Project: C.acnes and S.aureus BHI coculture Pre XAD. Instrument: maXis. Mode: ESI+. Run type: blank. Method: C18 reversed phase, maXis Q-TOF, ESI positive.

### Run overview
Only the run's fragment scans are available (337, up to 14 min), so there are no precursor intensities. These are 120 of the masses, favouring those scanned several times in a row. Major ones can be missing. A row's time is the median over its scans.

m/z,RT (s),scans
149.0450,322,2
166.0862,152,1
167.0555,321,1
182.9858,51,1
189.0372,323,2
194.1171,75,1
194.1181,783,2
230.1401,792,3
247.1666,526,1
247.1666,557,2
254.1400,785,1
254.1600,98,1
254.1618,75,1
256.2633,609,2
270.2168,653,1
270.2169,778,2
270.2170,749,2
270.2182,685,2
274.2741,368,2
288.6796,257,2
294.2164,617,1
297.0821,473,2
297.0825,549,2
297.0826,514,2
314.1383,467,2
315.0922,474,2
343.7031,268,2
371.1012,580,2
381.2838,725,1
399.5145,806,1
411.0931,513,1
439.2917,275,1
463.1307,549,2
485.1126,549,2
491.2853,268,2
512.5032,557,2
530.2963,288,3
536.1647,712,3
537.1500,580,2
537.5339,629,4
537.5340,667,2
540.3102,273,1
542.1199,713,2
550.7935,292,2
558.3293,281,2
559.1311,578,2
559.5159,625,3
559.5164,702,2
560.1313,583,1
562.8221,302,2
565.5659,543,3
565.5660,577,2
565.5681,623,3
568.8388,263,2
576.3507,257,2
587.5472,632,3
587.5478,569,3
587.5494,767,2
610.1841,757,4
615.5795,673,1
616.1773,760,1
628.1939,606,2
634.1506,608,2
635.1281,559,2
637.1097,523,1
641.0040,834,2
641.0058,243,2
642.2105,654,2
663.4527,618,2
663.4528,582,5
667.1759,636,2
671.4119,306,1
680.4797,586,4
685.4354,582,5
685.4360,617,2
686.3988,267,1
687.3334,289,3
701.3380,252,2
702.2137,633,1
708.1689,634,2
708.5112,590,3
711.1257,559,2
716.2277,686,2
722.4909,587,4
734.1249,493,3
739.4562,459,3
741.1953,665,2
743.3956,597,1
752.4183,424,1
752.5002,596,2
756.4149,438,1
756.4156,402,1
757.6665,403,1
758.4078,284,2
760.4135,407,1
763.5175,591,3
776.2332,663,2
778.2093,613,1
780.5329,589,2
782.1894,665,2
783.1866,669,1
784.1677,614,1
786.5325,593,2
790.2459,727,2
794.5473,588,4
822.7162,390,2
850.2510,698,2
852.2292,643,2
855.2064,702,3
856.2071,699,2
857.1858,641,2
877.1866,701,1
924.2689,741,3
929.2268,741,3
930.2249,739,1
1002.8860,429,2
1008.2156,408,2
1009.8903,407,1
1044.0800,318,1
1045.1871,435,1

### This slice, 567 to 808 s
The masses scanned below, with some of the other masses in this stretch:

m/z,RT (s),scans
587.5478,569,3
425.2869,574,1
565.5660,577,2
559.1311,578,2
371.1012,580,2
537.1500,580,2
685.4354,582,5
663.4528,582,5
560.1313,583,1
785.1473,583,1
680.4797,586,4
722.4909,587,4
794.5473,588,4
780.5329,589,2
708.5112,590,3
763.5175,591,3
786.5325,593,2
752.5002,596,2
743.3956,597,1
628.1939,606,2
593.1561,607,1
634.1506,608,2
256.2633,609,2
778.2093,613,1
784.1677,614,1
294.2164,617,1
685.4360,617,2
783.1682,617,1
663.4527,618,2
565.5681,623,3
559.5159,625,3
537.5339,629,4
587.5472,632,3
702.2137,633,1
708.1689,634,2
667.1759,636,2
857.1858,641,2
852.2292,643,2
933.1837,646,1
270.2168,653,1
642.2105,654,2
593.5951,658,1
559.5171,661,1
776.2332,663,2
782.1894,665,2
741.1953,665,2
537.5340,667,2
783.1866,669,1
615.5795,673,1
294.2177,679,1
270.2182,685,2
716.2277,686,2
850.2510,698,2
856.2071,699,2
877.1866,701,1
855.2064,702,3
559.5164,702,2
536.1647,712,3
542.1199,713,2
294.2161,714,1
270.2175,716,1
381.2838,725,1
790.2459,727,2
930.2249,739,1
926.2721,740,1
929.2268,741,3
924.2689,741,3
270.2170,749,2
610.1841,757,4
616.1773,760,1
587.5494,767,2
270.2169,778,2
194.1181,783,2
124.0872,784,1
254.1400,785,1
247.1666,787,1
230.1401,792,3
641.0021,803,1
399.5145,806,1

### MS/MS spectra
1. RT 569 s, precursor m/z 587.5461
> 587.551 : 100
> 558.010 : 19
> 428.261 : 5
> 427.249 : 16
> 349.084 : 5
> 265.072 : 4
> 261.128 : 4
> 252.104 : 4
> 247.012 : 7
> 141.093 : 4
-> Tentative composition C36H72N2NaO2+. This ion alone may not settle the call.

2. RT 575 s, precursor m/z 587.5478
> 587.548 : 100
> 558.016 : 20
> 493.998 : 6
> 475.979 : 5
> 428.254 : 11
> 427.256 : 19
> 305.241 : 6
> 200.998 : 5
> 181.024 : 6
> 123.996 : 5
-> Composition C36H72N2NaO2+; not identified further. This ion alone may not settle the call.

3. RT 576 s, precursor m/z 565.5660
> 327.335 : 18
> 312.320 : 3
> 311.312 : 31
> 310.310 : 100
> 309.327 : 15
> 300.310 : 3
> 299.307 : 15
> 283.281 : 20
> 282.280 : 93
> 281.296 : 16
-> [M+H]+ of C36H72N2O2; probably N-[2-(hexadecanoylamino)ethyl]octadecanamide, CCCCCCCCCCCCCCCCCC(=O)NCCNC(=O)CCCCCCCCCCCCCCC or a near isomer. Confidence 0.73. Likely class: Fatty Acyls.
Peak assignments: 281.296: C18H37N2+; 282.280: C18H36NO+; 299.307: C18H39N2O+; 309.327: C20H41N2+; 310.310: C20H40NO+

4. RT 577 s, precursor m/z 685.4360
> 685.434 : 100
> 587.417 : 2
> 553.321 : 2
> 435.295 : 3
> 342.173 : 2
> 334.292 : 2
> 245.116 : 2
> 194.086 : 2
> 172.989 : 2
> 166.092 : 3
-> Composition C42H63NaO4P+; not identified further. This ion alone may not settle the call.

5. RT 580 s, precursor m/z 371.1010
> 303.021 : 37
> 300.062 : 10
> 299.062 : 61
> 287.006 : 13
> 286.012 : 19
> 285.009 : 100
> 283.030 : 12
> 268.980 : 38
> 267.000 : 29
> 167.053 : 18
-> Reads as siloxane background ion. Confidence 0.95.

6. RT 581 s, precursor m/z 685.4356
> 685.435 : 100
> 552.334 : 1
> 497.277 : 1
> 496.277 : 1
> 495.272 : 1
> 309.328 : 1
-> Tentative composition C42H63NaO4P+. This ion alone may not settle the call.

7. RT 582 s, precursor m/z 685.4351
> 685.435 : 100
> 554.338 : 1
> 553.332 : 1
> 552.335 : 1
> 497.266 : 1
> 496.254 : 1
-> Tentative composition C42H63NaO4P+. This ion alone may not settle the call.

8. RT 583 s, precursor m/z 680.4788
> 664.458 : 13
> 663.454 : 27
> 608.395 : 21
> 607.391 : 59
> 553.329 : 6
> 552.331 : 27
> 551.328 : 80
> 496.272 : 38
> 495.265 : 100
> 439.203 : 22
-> [M+NH4]+ of C42H63O4P, probably Tris(2,4-di-tert-butylphenyl)phosphate, CC(C)(C)c1ccc(OP(=O)(Oc2ccc(C(C)(C)C)cc2C(C)(C)C)Oc2ccc(C(C)(C)C)cc2C(C)(C)C)c(C(C)(C)C)c1. Confidence 0.80. Likely class: Organic phosphoric acids and derivatives.
Peak assignments: 439.203: C26H32O4P+; 495.265: C30H40O4P+; 496.272: C30H41O4P+•; 551.328: C34H48O4P+; 607.391: C38H56O4P+ (loss of C4H11N); 663.454: C42H64O4P+ (loss of NH3)
Ranked candidates for C42H63O4P [M+NH4]+: Tris(2,4-di-tert-butylphenyl)phosphate, CC(C)(C)c1ccc(OP(=O)(Oc2ccc(C(C)(C)C)cc2C(C)(C)C)Oc2ccc(C(C)(C)C)cc2C(C)(C)C)c(C(C)(C)C)c1, p=0.80; not listed, p=0.20

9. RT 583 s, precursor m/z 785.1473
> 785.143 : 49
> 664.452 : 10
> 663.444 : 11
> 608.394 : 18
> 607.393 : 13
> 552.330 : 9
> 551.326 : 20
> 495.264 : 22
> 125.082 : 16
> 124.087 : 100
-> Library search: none. No formula scored well. Small ions: 125.082 C5H9N4+, 124.087 C6H10N3+.

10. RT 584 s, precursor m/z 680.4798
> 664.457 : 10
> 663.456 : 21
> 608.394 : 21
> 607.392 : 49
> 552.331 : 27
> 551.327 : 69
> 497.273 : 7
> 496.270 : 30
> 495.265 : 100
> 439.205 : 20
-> [M+NH4]+ of C42H63O4P, probably Tris(2,4-di-tert-butylphenyl)phosphate, CC(C)(C)c1ccc(OP(=O)(Oc2ccc(C(C)(C)C)cc2C(C)(C)C)Oc2ccc(C(C)(C)C)cc2C(C)(C)C)c(C(C)(C)C)c1. Confidence 0.80. Likely class: Organic phosphoric acids and derivatives.
Peak assignments: 439.205: C26H32O4P+; 495.265: C30H40O4P+; 551.327: C34H48O4P+; 607.392: C38H56O4P+ (loss of C4H11N); 663.456: C42H64O4P+ (loss of NH3)
Ranked candidates for C42H63O4P [M+NH4]+: Tris(2,4-di-tert-butylphenyl)phosphate, CC(C)(C)c1ccc(OP(=O)(Oc2ccc(C(C)(C)C)cc2C(C)(C)C)Oc2ccc(C(C)(C)C)cc2C(C)(C)C)c(C(C)(C)C)c1, p=0.80; not listed, p=0.20

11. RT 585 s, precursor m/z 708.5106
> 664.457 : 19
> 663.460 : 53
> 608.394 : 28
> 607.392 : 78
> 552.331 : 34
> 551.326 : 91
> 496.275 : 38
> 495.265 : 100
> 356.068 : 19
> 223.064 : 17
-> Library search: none. Candidate ion formulas, none certain: C37H76NO7P2+, score 0.10.

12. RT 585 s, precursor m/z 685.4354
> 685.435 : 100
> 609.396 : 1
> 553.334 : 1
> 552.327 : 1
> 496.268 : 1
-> Comes out with scan 8, and together they fit one molecule, C42H63O4P, as [M+NH4]+ there and [M+Na]+ here. That would make the ion C42H63NaO4P+.

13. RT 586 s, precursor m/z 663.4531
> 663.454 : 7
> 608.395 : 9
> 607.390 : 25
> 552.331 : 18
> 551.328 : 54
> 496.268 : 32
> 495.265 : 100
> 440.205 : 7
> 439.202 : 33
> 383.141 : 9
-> Elutes with scan 8, and together they fit one molecule, C42H63O4P, as [M+NH4]+ there and [M+H]+ here. Putatively Tris(2,4-di-tert-butylphenyl)phosphate (C42H63O4P, [M+H]+): CC(C)(C)c1ccc(OP(=O)(Oc2ccc(C(C)(C)C)cc2C(C)(C)C)Oc2ccc(C(C)(C)C)cc2C(C)(C)C)c(C(C)(C)C)c1. (Organic acids and derivatives / Organic phosphoric acids and derivatives).
Peak assignments: 383.141: C22H24O4P+; 439.202: C26H32O4P+; 495.265: C30H40O4P+; 551.328: C34H48O4P+; 607.390: C38H56O4P+ (loss of C4H8); 663.454: C42H64O4P+ (precursor)

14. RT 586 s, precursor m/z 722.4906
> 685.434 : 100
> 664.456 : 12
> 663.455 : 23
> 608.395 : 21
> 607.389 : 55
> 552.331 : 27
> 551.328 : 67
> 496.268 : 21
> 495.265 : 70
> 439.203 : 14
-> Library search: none. No formula scored well.

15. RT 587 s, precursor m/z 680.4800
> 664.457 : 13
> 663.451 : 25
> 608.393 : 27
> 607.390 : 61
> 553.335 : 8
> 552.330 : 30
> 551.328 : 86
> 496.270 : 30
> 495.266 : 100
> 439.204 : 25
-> [M+NH4]+ of C42H63O4P, probably Tris(2,4-di-tert-butylphenyl)phosphate, CC(C)(C)c1ccc(OP(=O)(Oc2ccc(C(C)(C)C)cc2C(C)(C)C)Oc2ccc(C(C)(C)C)cc2C(C)(C)C)c(C(C)(C)C)c1. Confidence 0.80. Likely class: Organic phosphoric acids and derivatives.
Peak assignments: 439.204: C26H32O4P+; 495.266: C30H40O4P+; 551.328: C34H48O4P+; 607.390: C38H56O4P+ (loss of C4H11N); 663.451: C42H64O4P+ (loss of NH3)
Ranked candidates for C42H63O4P [M+NH4]+: Tris(2,4-di-tert-butylphenyl)phosphate, CC(C)(C)c1ccc(OP(=O)(Oc2ccc(C(C)(C)C)cc2C(C)(C)C)Oc2ccc(C(C)(C)C)cc2C(C)(C)C)c(C(C)(C)C)c1, p=0.80; not listed, p=0.20

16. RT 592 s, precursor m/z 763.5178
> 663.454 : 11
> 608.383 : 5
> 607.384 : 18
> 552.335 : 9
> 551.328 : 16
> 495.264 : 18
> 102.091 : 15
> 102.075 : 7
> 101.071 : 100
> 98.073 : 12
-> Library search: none. No formula scored well. Small ions: 102.091 C5H12NO+, 101.071 C4H9N2O+.

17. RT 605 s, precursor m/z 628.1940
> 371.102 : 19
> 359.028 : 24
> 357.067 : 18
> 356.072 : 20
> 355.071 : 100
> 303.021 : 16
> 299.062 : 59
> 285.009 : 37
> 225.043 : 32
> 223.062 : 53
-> Reads as siloxane background ion. Confidence 0.95.

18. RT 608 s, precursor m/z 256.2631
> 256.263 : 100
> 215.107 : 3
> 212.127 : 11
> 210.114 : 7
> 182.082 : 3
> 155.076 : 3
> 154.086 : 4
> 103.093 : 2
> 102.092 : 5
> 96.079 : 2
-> Tentative composition C16H34NO+. This scan alone may not settle the call.

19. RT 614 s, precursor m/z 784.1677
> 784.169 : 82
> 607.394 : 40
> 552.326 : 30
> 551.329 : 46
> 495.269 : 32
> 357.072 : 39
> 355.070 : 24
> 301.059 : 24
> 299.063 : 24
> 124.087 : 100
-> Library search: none. No formula scored well. Small ions: 124.087 C6H10N3+.

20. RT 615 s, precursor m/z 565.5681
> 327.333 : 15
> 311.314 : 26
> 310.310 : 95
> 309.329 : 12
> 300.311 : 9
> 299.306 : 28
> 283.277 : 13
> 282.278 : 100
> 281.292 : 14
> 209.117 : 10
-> [M+H]+ of C36H72N2O2; probably N-[2-(hexadecanoylamino)ethyl]octadecanamide, CCCCCCCCCCCCCCCCCC(=O)NCCNC(=O)CCCCCCCCCCCCCCC or a near isomer. Confidence 0.72. Likely class: Fatty Acyls. This scan alone may not settle the call.
Peak assignments: 282.278: C18H36NO+; 299.306: C18H39N2O+; 310.310: C20H40NO+

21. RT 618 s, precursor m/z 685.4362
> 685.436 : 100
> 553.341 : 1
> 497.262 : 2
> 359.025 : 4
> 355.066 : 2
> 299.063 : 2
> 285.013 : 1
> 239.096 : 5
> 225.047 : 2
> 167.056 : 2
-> Tentative composition C42H63NaO4P+. This ion alone may not settle the call.

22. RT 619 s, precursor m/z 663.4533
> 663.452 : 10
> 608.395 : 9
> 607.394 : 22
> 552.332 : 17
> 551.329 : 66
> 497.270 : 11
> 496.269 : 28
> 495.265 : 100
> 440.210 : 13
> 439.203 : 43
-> Putatively Tris(2,4-di-tert-butylphenyl)phosphate (C42H63O4P, [M+H]+): C(C)(C)(C)c1ccc(OP(=O)(Oc2ccc(C(C)(C)C)cc2C(C)(C)C)Oc2ccc(C(C)(C)C)cc2C(C)(C)C)c(C(C)(C)C)c1. Compound class: Organic acids and derivatives > Organic phosphoric acids and derivatives.
Peak assignments: 439.203: C26H32O4P+; 440.210: C26H33O4P+•; 495.265: C30H40O4P+; 551.329: C34H48O4P+; 607.394: C38H56O4P+ (loss of C4H8); 663.452: C42H64O4P+ (precursor)

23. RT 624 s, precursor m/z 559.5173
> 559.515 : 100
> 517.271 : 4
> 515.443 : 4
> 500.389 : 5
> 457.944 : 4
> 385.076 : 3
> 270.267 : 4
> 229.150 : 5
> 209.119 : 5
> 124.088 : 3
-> Composition C34H68N2NaO2+; not identified further. This ion alone may not settle the call.

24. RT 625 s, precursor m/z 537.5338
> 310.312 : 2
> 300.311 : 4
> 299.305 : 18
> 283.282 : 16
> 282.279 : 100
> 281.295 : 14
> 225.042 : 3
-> [M+H]+ of C34H68N2O2; a weak lead is N-[2-(hexadecanoylamino)ethyl]hexadecanamide, CCCCCCCCCCCCCCCC(=O)NCCNC(=O)CCCCCCCCCCCCCCC or something close to it. Confidence 0.68. Likely class: Fatty Acyls.
Peak assignments: 281.295: C18H37N2+; 282.279: C18H36NO+; 299.305: C18H39N2O+

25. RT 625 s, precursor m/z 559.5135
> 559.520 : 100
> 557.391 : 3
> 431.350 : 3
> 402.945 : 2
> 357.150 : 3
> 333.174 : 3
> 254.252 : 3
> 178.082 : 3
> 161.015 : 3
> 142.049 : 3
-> Appears at about the same time as scan 24, and the two masses fit one molecule, C34H68N2O2, as [M+H]+ there and [M+Na]+ here. So this ion is probably C34H68N2NaO2+.

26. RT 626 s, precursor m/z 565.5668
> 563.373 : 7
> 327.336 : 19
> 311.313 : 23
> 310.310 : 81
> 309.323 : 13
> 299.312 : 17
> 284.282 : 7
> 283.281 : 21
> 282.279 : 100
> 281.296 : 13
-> [M+H]+ of C36H72N2O2; probably N-[2-(hexadecanoylamino)ethyl]octadecanamide, CCCCCCCCCCCCCCCCCC(=O)NCCNC(=O)CCCCCCCCCCCCCCC or a near isomer. Confidence 0.72.
Peak assignments: 281.296: C18H37N2+; 282.279: C18H36NO+; 310.310: C20H40NO+; 327.336: C20H43N2O+

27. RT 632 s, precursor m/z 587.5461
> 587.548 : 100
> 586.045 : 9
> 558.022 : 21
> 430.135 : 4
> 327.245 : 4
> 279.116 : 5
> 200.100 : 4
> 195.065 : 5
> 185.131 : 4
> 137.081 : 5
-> Tentative composition C36H72N2NaO2+. This ion alone may not settle the call.

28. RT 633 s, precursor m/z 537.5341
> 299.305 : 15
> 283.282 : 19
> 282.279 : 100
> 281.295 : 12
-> [M+H]+ of C34H68N2O2; a weak lead is N-[2-(hexadecanoylamino)ethyl]hexadecanamide, CCCCCCCCCCCCCCCC(=O)NCCNC(=O)CCCCCCCCCCCCCCC or something close to it. Confidence 0.68. Likely class: Fatty Acyls.
Peak assignments: 281.295: C18H37N2+; 282.279: C18H36NO+; 299.305: C18H39N2O+

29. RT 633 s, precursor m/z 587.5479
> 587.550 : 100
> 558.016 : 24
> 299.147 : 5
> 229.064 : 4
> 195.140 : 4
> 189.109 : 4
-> Composition C36H72N2NaO2+; not identified further. This ion alone may not settle the call.

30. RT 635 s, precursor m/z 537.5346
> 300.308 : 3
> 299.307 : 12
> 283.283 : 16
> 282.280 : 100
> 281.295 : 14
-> [M+H]+ of C34H68N2O2; a weak lead is N-[2-(hexadecanoylamino)ethyl]hexadecanamide, CCCCCCCCCCCCCCCC(=O)NCCNC(=O)CCCCCCCCCCCCCCC or something close to it. Confidence 0.68. Likely class: Fatty Acyls.
Peak assignments: 281.295: C18H37N2+; 282.280: C18H36NO+; 299.307: C18H39N2O+

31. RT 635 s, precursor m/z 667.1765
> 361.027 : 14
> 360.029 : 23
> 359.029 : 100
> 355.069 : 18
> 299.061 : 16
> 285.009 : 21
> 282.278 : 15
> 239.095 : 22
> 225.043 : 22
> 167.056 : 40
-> Reads as siloxane background ion. Confidence 0.95.

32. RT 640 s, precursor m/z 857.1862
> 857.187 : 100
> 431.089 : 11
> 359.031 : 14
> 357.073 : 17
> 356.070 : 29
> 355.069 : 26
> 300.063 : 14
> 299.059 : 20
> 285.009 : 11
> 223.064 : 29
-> Reads as siloxane background ion. Confidence 0.95.

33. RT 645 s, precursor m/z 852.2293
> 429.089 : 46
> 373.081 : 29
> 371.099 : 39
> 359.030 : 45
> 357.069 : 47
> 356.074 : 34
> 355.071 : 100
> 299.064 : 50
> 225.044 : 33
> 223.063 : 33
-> Reads as siloxane background ion. Confidence 0.95.

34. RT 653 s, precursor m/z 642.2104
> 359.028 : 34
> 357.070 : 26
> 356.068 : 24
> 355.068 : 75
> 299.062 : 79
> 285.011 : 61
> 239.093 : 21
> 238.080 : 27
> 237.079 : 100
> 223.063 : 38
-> Reads as siloxane background ion. Confidence 0.95.

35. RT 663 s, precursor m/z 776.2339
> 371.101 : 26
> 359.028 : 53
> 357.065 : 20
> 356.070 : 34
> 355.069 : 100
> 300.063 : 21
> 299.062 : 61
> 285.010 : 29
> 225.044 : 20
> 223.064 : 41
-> Reads as siloxane background ion. Confidence 0.95.

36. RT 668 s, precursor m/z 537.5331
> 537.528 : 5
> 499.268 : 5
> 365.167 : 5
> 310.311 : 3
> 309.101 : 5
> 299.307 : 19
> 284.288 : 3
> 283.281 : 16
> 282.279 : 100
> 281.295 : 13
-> [M+H]+ of C34H68N2O2; a weak lead is N-[2-(hexadecanoylamino)ethyl]hexadecanamide, CCCCCCCCCCCCCCCC(=O)NCCNC(=O)CCCCCCCCCCCCCCC or something close to it. Confidence 0.66. Likely class: Fatty Acyls.
Peak assignments: 281.295: C18H37N2+; 282.279: C18H36NO+; 299.307: C18H39N2O+

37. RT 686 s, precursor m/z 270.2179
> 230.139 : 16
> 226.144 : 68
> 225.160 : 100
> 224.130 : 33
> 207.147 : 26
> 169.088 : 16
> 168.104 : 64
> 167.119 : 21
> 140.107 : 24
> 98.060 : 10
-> Tentative composition C14H28N3O2+. This scan alone may not settle the call. Some main peaks are unassigned, so the spectrum may be mixed.

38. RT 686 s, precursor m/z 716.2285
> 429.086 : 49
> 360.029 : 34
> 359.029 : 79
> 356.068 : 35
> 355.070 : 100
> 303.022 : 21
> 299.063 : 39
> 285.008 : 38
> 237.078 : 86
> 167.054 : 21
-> Reads as siloxane background ion. Confidence 0.95.

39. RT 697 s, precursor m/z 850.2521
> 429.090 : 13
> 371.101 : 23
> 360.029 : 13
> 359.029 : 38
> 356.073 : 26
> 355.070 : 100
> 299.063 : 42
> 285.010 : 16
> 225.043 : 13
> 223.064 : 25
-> Reads as siloxane background ion. Confidence 0.95.

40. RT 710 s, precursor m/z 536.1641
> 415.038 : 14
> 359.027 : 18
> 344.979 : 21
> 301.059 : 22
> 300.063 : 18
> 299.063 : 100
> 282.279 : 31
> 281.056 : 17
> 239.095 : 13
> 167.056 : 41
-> Reads as siloxane background ion. Confidence 0.95.

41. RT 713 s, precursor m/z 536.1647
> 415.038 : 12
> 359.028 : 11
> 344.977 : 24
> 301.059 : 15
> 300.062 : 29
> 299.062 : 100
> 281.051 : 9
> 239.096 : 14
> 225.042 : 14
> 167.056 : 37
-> Reads as siloxane background ion. Confidence 0.95.

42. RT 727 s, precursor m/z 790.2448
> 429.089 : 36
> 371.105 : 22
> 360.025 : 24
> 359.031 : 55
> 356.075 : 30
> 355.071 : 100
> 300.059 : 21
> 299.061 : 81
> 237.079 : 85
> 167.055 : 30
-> Reads as siloxane background ion. Confidence 0.95.

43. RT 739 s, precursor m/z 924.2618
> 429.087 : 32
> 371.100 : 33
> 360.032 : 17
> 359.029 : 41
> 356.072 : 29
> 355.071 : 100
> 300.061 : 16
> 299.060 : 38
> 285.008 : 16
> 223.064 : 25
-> Reads as siloxane background ion. Confidence 0.95.

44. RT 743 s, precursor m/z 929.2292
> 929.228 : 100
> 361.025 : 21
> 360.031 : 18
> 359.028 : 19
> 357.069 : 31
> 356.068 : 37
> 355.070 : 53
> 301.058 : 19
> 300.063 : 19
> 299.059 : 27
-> Reads as siloxane background ion. Confidence 0.95.

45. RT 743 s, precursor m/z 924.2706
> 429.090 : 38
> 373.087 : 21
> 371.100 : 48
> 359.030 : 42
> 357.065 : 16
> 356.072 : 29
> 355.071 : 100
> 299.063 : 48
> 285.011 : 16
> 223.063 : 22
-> Reads as siloxane background ion. Confidence 0.95.

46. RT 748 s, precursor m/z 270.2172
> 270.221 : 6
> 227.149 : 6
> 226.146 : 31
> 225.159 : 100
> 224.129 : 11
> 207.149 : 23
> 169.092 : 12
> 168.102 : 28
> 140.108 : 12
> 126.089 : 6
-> Tentative composition C14H28N3O2+. Confidence 0.86.
Peak assignments: 140.108: C8H14NO+; 168.102: C9H14NO2+; 207.149: C12H19N2O+; 225.159: C12H21N2O2+ (loss of C2H7N)

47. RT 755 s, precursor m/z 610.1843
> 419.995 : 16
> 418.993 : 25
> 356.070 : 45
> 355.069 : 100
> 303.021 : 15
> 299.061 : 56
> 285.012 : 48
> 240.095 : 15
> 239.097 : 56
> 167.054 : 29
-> Reads as siloxane background ion. This scan alone may not settle the call. Confidence 0.93.

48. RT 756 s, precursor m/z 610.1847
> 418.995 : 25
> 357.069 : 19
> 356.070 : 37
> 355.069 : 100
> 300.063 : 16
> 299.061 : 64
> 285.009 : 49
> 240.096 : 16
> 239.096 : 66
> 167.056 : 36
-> Reads as siloxane background ion. This scan alone may not settle the call. Confidence 0.93.

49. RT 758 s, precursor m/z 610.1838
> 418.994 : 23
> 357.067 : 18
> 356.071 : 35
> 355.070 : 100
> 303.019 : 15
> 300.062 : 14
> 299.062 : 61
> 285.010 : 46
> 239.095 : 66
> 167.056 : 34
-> Reads as siloxane background ion. This scan alone may not settle the call. Confidence 0.93.

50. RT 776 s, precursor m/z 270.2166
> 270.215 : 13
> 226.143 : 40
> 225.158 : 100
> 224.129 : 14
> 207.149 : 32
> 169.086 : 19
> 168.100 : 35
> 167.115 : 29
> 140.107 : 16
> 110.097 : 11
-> Tentative composition C14H28N3O2+. This scan alone may not settle the call.

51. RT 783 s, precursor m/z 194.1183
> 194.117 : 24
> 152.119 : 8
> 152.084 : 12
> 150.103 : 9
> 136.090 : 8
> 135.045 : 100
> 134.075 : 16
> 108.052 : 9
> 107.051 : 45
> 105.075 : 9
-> Composition C11H16NO2+; not identified further. This scan alone may not settle the call. Confidence 0.96.
Peak assignments: 135.045: C8H7O2+ (loss of C3H9N); 152.084: C9H12O2+•; 194.117: C11H16NO2+ (precursor)

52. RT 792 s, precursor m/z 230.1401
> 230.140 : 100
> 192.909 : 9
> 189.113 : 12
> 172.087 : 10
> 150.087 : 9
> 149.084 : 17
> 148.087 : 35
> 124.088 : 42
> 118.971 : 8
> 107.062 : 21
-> Tentative composition C12H16N5+. This ion alone may not settle the call.

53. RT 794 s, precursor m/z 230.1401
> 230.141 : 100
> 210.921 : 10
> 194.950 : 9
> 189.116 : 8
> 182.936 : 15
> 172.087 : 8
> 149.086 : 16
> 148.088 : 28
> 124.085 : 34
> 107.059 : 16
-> Composition C12H16N5+; not identified further. This scan alone may not settle the call.

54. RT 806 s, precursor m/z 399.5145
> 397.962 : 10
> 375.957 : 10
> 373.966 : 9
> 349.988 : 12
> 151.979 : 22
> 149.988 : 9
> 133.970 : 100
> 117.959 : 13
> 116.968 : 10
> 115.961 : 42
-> Reads as inorganic or metal-containing ion. Confidence 0.65.

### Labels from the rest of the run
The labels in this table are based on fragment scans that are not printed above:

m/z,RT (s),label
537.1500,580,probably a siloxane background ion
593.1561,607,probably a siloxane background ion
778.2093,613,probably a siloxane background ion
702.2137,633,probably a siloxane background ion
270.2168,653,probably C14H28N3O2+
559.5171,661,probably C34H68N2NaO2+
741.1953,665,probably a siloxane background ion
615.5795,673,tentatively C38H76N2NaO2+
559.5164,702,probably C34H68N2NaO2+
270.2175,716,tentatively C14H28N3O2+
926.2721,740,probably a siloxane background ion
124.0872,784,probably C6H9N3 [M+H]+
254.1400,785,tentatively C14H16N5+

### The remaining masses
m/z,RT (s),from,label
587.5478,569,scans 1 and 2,tentatively C36H72N2NaO2+
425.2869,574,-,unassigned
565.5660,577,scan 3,"likely N-[2-(hexadecanoylamino)ethyl]octadecanamide or an isomer, C36H72N2O2 [M+H]+, usually a lab contaminant"
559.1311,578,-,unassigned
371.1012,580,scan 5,probably a siloxane background ion
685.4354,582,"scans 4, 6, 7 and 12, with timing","probably [M+Na]+ of the molecule that gives 663.4528 (putatively Tris(2,4-di-tert-butylphenyl)phosphate), usually a lab contaminant"
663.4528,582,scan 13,"putatively Tris(2,4-di-tert-butylphenyl)phosphate, C42H63O4P [M+H]+, usually a lab contaminant"
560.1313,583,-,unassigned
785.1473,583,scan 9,unassigned
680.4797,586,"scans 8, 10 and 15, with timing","probably [M+NH4]+ of the molecule that gives 663.4528 (putatively Tris(2,4-di-tert-butylphenyl)phosphate), usually a lab contaminant"
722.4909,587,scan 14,unassigned
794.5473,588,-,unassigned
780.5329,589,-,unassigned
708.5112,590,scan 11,unassigned
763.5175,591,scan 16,unassigned
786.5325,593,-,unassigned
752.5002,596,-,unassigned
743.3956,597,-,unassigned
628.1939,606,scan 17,probably a siloxane background ion
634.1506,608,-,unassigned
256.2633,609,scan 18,tentatively C16H34NO+
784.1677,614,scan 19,unassigned
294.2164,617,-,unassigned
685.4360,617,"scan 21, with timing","probably [M+Na]+ of the molecule that gives 663.4527 (putatively Tris(2,4-di-tert-butylphenyl)phosphate), usually a lab contaminant"
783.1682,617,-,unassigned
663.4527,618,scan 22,"putatively Tris(2,4-di-tert-butylphenyl)phosphate, C42H63O4P [M+H]+, usually a lab contaminant"
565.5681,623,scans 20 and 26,"likely N-[2-(hexadecanoylamino)ethyl]octadecanamide or an isomer, C36H72N2O2 [M+H]+, usually a lab contaminant"
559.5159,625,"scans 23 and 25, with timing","probably [M+Na]+ of the molecule that gives 537.5339 (tentatively N-[2-(hexadecanoylamino)ethyl]hexadecanamide or an isomer), usually a lab contaminant"
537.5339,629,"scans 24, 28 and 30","tentatively N-[2-(hexadecanoylamino)ethyl]hexadecanamide or an isomer, C34H68N2O2 [M+H]+, usually a lab contaminant"
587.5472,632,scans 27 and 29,tentatively C36H72N2NaO2+
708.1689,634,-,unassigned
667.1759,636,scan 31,probably a siloxane background ion
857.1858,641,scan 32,probably a siloxane background ion
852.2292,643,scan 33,probably a siloxane background ion
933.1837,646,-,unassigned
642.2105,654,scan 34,probably a siloxane background ion
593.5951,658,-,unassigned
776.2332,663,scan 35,probably a siloxane background ion
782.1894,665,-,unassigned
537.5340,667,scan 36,"tentatively N-[2-(hexadecanoylamino)ethyl]hexadecanamide or an isomer, C34H68N2O2 [M+H]+, usually a lab contaminant"
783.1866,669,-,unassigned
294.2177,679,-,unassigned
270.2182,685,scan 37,tentatively C14H28N3O2+ (the spectrum may be mixed)
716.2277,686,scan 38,probably a siloxane background ion
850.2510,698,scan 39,probably a siloxane background ion
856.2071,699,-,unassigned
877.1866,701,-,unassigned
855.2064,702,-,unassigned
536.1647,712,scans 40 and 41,probably a siloxane background ion
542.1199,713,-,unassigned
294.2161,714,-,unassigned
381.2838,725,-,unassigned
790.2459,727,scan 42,probably a siloxane background ion
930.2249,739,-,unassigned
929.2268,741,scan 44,probably a siloxane background ion
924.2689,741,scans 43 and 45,probably a siloxane background ion
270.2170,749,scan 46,tentatively C14H28N3O2+
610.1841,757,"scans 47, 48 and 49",probably a siloxane background ion
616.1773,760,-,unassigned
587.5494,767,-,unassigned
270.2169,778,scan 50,tentatively C14H28N3O2+
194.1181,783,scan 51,probably C11H16NO2+
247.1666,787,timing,probably [2M+H]+ of the molecule that gives 124.0872 (C6H9N3)
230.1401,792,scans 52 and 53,tentatively C12H16N5+
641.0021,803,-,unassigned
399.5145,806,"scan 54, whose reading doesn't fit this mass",unassigned

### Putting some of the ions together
- At 582 s, 3 masses probably come from one molecule, putatively Tris(2,4-di-tert-butylphenyl)phosphate (C42H63O4P), usually a lab contaminant: 663.4528 [M+H]+, 685.4354 [M+Na]+ and 680.4797 [M+NH4]+.
- At 618 s, 2 masses probably come from one molecule, putatively Tris(2,4-di-tert-butylphenyl)phosphate (C42H63O4P), usually a lab contaminant: 663.4527 [M+H]+ and 685.4360 [M+Na]+.
- At 629 s, 2 masses probably come from one molecule, tentatively N-[2-(hexadecanoylamino)ethyl]hexadecanamide or an isomer (C34H68N2O2), usually a lab contaminant: 537.5339 [M+H]+ and 559.5159 [M+Na]+.
- At 784 s, 2 masses probably come from one molecule, C6H9N3: 124.0872 [M+H]+ and 247.1666 [2M+H]+.